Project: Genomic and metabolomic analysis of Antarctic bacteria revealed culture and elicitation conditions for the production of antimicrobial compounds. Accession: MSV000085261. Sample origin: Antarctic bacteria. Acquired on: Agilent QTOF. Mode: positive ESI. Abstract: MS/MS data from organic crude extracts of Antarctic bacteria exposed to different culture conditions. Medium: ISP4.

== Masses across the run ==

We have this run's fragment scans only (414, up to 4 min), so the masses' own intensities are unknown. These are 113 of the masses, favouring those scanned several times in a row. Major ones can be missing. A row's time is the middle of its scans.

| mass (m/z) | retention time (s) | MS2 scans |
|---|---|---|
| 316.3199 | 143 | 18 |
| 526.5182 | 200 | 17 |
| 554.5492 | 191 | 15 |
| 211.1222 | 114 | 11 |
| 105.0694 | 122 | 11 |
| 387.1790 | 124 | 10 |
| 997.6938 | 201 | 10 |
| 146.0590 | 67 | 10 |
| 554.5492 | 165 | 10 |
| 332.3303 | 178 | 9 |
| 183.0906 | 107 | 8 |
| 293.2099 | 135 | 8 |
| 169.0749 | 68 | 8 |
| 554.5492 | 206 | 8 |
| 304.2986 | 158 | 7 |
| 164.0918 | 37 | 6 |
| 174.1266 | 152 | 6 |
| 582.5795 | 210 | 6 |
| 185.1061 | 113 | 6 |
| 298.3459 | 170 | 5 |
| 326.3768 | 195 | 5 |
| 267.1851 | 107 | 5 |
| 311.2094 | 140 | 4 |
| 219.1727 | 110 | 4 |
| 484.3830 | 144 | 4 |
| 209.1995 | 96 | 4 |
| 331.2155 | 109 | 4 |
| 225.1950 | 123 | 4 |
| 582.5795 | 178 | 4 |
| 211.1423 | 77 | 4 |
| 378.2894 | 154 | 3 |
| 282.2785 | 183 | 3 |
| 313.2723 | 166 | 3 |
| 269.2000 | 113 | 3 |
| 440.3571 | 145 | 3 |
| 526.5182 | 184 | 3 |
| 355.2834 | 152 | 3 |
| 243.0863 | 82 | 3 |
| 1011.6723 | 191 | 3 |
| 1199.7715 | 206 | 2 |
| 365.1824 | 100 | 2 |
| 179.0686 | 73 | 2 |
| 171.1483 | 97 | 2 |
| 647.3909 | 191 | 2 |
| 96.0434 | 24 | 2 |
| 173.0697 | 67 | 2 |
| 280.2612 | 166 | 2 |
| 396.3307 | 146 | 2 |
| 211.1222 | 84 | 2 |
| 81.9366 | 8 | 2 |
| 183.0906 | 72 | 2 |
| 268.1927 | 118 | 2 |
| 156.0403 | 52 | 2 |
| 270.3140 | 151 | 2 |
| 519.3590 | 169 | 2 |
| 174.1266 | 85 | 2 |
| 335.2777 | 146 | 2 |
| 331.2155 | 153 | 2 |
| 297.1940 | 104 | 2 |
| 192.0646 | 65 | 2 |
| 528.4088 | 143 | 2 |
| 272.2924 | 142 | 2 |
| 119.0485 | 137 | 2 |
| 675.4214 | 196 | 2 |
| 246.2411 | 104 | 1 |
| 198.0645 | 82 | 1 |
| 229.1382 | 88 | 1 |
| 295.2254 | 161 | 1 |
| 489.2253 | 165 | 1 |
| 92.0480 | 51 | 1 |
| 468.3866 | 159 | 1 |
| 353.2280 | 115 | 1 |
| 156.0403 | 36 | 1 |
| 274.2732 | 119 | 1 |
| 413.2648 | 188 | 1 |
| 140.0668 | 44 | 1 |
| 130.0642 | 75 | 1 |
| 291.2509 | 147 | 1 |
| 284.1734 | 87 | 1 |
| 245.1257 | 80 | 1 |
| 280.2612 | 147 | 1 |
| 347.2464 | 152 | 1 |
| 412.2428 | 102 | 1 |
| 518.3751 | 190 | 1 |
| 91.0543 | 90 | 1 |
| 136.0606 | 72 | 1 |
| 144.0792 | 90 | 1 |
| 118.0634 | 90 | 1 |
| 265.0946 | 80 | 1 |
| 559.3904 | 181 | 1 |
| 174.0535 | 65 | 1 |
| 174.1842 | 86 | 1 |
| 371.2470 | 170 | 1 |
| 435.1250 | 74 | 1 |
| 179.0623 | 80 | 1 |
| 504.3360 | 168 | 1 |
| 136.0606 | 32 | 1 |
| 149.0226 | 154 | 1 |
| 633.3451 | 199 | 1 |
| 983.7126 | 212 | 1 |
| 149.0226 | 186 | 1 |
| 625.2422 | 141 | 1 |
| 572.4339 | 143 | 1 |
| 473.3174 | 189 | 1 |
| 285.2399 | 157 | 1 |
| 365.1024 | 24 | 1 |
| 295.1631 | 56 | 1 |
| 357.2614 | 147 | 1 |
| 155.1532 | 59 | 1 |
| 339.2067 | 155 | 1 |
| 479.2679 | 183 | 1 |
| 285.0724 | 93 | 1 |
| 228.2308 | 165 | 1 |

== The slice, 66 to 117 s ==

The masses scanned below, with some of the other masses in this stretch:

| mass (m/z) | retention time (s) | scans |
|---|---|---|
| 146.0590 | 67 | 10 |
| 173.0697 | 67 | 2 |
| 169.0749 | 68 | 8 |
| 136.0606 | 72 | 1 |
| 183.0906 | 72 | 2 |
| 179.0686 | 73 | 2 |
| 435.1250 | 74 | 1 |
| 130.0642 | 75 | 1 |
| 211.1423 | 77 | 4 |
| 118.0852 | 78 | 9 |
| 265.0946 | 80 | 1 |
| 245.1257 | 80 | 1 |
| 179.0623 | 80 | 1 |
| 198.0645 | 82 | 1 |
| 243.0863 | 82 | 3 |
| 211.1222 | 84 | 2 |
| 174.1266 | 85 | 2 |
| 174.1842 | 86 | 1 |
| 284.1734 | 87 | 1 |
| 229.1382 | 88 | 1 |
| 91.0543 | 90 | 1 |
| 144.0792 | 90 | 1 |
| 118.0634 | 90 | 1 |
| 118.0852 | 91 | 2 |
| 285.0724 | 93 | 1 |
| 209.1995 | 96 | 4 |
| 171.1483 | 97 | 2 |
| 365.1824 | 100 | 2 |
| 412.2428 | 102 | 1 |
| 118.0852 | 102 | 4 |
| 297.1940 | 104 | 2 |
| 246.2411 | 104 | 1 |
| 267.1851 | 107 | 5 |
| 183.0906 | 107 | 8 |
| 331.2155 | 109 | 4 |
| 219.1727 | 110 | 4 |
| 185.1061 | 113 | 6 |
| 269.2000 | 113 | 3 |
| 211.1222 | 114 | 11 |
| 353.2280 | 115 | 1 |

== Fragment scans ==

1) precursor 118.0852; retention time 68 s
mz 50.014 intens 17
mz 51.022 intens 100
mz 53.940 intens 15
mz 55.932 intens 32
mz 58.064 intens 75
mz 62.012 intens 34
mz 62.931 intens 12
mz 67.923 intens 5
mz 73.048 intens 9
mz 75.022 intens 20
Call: Composition C5H12NO2+; not identified further. A better scan would help confirm this. Estimated probability 0.94.

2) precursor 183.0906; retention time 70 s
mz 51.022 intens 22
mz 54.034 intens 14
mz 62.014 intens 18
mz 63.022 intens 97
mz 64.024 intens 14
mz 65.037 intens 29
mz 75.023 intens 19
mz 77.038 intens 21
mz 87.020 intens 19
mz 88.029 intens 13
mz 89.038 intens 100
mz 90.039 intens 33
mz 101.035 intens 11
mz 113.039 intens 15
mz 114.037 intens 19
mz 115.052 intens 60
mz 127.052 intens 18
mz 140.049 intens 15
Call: Fragments: 127.052 C10H7+, 89.038 C7H5+, 77.038 C6H5+, 65.037 C5H5+, 63.022 C5H3+, 51.022 C4H3+. [M+H]+ of C12H10N2; best candidate, uncertain: Harman, Cc1nccc2c1[nH]c1ccccc12. Estimated probability 0.52.
Possible structures for C12H10N2 [M+H]+ (probability):
- Harman, Cc1nccc2c1[nH]c1ccccc12 (0.52)
- Marinoquinoline A, Cc1nc2ccccc2c2cc[nH]c12 (0.03)
- other (0.45)

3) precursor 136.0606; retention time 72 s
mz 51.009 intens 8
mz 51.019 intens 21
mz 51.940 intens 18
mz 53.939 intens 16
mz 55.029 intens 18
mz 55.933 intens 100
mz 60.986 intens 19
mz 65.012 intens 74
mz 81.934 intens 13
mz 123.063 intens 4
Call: Ion formula probably C5H6N5+. Much of the strong signal is not assigned to this ion.

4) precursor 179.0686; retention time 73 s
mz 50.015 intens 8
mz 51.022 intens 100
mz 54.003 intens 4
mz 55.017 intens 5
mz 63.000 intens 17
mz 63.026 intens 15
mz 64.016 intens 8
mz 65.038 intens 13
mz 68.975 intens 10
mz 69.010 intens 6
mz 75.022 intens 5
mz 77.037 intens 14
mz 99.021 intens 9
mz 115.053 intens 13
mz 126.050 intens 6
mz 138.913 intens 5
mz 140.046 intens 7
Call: Ranked ion formulas (unconfirmed): C10H11O3+, score 0.83. Precursor loses CH2O2 + H2O to 115.053.

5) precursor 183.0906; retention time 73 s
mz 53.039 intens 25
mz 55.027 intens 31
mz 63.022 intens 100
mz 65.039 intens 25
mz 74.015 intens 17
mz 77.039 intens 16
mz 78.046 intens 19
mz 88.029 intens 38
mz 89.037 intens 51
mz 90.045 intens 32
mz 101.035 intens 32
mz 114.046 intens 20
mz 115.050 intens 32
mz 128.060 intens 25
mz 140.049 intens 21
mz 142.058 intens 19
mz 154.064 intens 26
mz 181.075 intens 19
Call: Ion formula probably C12H11N2+. Estimated probability 0.53.
Possible structures for C12H10N2 [M+H]+ (probability):
- 5,10-dihydrophenazine, c1ccc2c(c1)Nc1ccccc1N2 (0.08)
- Marinoquinoline A, Cc1nc2ccccc2c2cc[nH]c12 (0.03)
- 9H-pyrrolo[2,1-c][1,4]benzodiazepine, C1=CC2=CN=c3ccccc3=CN2C1 (0.03)
- other (0.86)

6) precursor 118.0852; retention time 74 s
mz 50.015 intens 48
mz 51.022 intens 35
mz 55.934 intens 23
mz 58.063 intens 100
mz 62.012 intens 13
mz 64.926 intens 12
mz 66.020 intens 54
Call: Ion formula probably C5H12NO2+. Estimated probability 0.57.

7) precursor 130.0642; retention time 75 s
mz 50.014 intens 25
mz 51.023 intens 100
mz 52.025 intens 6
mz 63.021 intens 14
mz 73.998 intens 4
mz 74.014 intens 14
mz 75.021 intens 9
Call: Quinoline, C9H7N, [M+H]+, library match (level 2). SMILES c1ccc2ncccc2c1

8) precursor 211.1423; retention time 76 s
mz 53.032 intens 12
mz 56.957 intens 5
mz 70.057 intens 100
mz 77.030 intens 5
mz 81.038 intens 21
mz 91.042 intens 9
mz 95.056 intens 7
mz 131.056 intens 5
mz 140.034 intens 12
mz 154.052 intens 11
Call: Ion formula probably C11H19N2O2+. A better scan would help confirm this. Much of the strong signal is not assigned to this ion.

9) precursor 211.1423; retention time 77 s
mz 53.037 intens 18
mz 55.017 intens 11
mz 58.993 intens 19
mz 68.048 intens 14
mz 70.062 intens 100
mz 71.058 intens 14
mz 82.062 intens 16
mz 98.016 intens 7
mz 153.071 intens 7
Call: Composition C11H19N2O2+; not identified further. A better scan would help confirm this. Much of the strong signal is not assigned to this ion.

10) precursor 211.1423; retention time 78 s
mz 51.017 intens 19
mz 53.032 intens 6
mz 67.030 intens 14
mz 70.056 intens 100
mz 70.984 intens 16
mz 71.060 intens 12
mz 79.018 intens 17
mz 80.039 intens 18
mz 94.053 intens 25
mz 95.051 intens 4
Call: Ion formula probably C11H19N2O2+. A better scan would help confirm this. Much of the strong signal is not assigned to this ion.

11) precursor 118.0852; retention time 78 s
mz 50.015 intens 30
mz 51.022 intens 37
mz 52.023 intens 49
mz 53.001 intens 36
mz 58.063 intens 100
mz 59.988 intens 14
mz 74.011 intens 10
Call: Composition C5H12NO2+; not identified further. A better scan would help confirm this. Much of the strong signal is not assigned to this ion.

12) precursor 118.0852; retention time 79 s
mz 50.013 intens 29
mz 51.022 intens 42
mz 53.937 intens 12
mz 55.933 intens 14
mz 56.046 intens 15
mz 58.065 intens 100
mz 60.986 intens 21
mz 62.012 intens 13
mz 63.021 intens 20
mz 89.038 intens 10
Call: Composition C5H12NO2+; not identified further. A better scan would help confirm this. Estimated probability 0.96.

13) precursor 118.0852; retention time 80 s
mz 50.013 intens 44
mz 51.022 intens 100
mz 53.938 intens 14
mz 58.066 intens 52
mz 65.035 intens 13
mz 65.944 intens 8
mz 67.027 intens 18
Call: Composition C5H12NO2+; not identified further. A better scan would help confirm this. Estimated probability 0.96.

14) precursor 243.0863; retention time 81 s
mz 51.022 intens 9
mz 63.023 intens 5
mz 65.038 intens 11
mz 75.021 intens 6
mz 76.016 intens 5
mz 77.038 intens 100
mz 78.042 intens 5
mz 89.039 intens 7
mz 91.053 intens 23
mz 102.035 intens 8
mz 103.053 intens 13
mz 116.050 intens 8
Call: C12H10N4O2, [M+H]+: lumichrome or an isomer (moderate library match). Cc1cc2nc3[nH]c(=O)[nH]c(=O)c3nc2cc1C. Belongs to Pteridines and derivatives.

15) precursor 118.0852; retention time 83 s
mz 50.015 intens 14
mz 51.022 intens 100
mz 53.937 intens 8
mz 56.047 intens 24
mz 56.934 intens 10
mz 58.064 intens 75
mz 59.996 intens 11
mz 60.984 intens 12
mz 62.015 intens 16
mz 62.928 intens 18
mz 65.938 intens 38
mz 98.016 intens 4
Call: Composition C5H12NO2+; not identified further. A better scan would help confirm this. Estimated probability 0.96.

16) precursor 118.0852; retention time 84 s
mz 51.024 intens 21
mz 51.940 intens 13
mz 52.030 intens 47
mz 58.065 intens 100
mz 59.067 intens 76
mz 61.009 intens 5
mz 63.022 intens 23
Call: Assigned ions: 58.065 C3H8N+, 51.024 C4H3+. Ion formula probably C5H12NO2+. Estimated probability 0.67.

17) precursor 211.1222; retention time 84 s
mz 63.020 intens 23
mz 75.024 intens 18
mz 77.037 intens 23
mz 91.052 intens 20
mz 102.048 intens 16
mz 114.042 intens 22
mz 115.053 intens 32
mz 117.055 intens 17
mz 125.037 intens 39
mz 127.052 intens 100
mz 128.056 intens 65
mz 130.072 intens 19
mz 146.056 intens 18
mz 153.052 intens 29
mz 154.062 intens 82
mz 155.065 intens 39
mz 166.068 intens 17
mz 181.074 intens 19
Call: Ion C14H15N2+, likely [M+H]+ of C14H14N2; structure open. Much of the strong signal is not assigned to this ion.

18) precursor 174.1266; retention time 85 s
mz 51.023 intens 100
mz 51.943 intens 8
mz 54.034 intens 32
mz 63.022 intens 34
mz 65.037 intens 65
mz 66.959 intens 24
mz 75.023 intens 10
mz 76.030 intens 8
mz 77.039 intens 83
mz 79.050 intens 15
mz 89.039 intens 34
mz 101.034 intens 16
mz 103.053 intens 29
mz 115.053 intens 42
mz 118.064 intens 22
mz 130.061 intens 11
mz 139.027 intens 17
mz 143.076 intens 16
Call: [M+H]+ of C12H15N; best candidate, uncertain: 2,2,4-Trimethyl-1,2-dihydroquinoline, CC1=CC(C)(C)Nc2ccccc21. Estimated probability 0.53.
Possible structures for C12H15N [M+H]+ (probability):
- 2,2,4-Trimethyl-1,2-dihydroquinoline, CC1=CC(C)(C)Nc2ccccc21 (0.53)
- other (0.47)

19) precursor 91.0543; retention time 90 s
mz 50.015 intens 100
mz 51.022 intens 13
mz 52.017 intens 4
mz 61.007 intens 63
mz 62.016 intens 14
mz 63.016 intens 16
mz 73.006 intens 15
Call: Ion formula probably C7H7+. Estimated probability 0.83.

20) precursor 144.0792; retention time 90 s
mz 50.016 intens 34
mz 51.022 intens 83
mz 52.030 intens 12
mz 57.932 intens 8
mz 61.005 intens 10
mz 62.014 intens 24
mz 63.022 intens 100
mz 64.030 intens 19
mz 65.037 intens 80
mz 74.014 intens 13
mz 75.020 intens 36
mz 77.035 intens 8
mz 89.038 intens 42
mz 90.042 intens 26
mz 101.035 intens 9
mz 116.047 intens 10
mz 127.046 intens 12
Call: Assigned product ions: 63.022 C5H3+, 51.022 C4H3+. Composition C10H10N+; not identified further. Estimated probability 1.00. Likely class: Quinolines and derivatives.

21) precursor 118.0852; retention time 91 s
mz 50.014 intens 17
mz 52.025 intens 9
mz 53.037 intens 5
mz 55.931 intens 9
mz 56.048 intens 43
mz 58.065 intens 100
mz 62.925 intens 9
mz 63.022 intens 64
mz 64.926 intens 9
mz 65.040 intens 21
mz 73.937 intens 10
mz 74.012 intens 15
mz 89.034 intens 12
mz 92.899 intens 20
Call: Ion formula probably C5H12NO2+. Estimated probability 0.82.

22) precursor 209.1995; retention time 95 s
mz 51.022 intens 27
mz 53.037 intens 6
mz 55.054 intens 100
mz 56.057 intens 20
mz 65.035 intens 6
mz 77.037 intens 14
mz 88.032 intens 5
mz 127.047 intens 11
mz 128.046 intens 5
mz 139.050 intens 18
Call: Assigned ions: 77.037 C6H5+, 55.054 C4H7+, 53.037 C4H5+, 51.022 C4H3+. Composition C13H25N2+; not identified further. Estimated probability 0.98.
Possible structures for C13H24N2 [M+H]+ (probability):
- N,N'-dicyclohexylmethanimidamide, C(=NC1CCCCC1)NC1CCCCC1 (0.14)
- other (0.86)

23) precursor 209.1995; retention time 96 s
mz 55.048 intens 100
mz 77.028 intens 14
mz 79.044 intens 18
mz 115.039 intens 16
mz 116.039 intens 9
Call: Composition C13H25N2+; not identified further. A better scan would help confirm this. Much of the strong signal is not assigned to this ion.

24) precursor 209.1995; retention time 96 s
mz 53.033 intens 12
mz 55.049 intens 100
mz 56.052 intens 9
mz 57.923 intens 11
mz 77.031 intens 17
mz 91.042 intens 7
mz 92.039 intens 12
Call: Composition C13H25N2+; not identified further. A better scan would help confirm this. Much of the strong signal is not assigned to this ion.

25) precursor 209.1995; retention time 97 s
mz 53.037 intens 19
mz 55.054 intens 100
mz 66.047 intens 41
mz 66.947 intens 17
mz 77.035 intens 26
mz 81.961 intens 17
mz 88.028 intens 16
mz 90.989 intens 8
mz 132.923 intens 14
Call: Composition C13H25N2+; not identified further. A better scan would help confirm this. Estimated probability 0.96.
Possible structures for C13H24N2 [M+H]+ (probability):
- N,N'-dicyclohexylmethanimidamide, C(=NC1CCCCC1)NC1CCCCC1 (0.13)
- other (0.87)

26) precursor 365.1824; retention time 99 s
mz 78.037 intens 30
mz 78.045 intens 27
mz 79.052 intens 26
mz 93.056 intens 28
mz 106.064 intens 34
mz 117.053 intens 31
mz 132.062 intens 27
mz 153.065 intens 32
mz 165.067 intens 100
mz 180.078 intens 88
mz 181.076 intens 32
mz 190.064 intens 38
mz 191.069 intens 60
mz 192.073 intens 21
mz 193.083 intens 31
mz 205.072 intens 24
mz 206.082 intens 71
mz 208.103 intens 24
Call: Ion C22H25N2O3+, likely [M+H]+ of C22H24N2O3; structure open. A better scan would help confirm this. Estimated probability 0.87.

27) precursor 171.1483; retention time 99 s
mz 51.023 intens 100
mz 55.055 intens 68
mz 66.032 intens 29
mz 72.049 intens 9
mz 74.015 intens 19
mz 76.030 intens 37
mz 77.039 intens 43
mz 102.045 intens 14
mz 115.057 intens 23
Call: Ion C9H19N2O+, likely [M+H]+ of C9H18N2O; structure open. A better scan would help confirm this. Estimated probability 0.80.

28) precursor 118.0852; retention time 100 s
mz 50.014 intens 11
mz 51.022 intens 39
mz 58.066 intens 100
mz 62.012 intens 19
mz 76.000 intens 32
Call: Ion formula probably C5H12NO2+. Estimated probability 0.85.

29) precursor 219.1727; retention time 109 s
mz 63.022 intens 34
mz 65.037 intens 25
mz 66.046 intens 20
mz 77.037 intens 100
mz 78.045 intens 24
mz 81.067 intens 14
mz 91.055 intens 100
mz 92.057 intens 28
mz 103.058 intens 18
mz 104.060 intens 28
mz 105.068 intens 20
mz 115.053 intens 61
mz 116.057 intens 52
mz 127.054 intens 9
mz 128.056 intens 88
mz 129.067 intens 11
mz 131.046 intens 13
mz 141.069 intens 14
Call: Composition C15H23O+; not identified further. Estimated probability 0.99.

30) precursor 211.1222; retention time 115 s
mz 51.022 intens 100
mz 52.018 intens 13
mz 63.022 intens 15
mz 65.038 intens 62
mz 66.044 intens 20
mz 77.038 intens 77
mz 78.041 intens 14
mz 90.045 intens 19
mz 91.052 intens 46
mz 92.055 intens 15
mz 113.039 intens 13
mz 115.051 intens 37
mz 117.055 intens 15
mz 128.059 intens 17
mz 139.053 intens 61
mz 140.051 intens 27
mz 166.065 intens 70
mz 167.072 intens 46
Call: Ion C14H15N2+, likely [M+H]+ of C14H14N2; structure open. Estimated probability 0.88.
Possible structures for C14H14N2 [M+H]+ (probability):
- N,N-diphenylaziridin-1-amine, c1ccc(N(c2ccccc2)N2CC2)cc1 (0.07)
- 2-ethenyl-1,1-diphenylhydrazine, C=CNN(c1ccccc1)c1ccccc1 (0.05)
- other (0.88)

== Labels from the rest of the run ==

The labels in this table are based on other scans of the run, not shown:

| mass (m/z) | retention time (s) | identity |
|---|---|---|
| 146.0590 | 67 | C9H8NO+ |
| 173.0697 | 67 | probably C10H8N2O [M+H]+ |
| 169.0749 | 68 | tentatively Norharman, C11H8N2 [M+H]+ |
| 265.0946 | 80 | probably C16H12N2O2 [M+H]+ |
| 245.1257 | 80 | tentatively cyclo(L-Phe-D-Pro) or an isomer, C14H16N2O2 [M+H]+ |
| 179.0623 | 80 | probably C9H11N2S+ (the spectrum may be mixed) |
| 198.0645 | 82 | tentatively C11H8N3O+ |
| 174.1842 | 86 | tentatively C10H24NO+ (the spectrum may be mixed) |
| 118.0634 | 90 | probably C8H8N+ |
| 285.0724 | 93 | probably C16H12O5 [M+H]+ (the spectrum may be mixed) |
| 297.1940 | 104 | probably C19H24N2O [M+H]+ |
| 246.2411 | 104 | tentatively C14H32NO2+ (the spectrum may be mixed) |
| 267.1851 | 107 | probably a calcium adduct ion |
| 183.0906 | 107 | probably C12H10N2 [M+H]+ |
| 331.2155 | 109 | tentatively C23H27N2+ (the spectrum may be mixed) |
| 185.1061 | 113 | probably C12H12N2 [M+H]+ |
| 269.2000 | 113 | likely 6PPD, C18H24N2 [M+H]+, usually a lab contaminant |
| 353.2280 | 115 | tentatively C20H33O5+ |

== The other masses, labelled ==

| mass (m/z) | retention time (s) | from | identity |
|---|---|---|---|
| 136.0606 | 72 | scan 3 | tentatively C5H6N5+ (the spectrum may be mixed) |
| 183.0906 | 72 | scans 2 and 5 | tentatively Harman, C12H10N2 [M+H]+ |
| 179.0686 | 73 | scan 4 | unknown |
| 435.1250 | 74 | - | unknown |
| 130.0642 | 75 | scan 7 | putatively Quinoline, C9H7N [M+H]+ |
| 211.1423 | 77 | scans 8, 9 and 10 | tentatively C11H19N2O2+ (the spectrum may be mixed) |
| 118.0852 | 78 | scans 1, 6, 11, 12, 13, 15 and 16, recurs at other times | probably C5H12NO2+ (perhaps background, or a peak's tail) |
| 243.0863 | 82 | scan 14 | tentatively lumichrome or an isomer, C12H10N4O2 [M+H]+ |
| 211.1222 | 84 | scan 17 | probably C14H14N2 [M+H]+ (the spectrum may be mixed) |
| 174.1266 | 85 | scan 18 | tentatively 2,2,4-Trimethyl-1,2-dihydroquinoline, C12H15N [M+H]+, usually a lab contaminant |
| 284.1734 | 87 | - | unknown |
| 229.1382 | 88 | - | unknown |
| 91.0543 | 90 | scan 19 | tentatively C7H7+ |
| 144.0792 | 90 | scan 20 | C10H10N+ |
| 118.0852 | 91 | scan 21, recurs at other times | tentatively C5H12NO2+ (perhaps background, or a peak's tail) |
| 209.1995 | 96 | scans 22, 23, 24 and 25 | C13H25N2+ |
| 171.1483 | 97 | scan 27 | probably C9H18N2O [M+H]+ |
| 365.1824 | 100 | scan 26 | probably C22H24N2O3 [M+H]+ |
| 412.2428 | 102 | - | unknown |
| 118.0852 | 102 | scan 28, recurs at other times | tentatively C5H12NO2+ (perhaps background, or a peak's tail) |
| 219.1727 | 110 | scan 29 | C15H23O+ |
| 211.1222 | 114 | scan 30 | probably C14H14N2 [M+H]+ |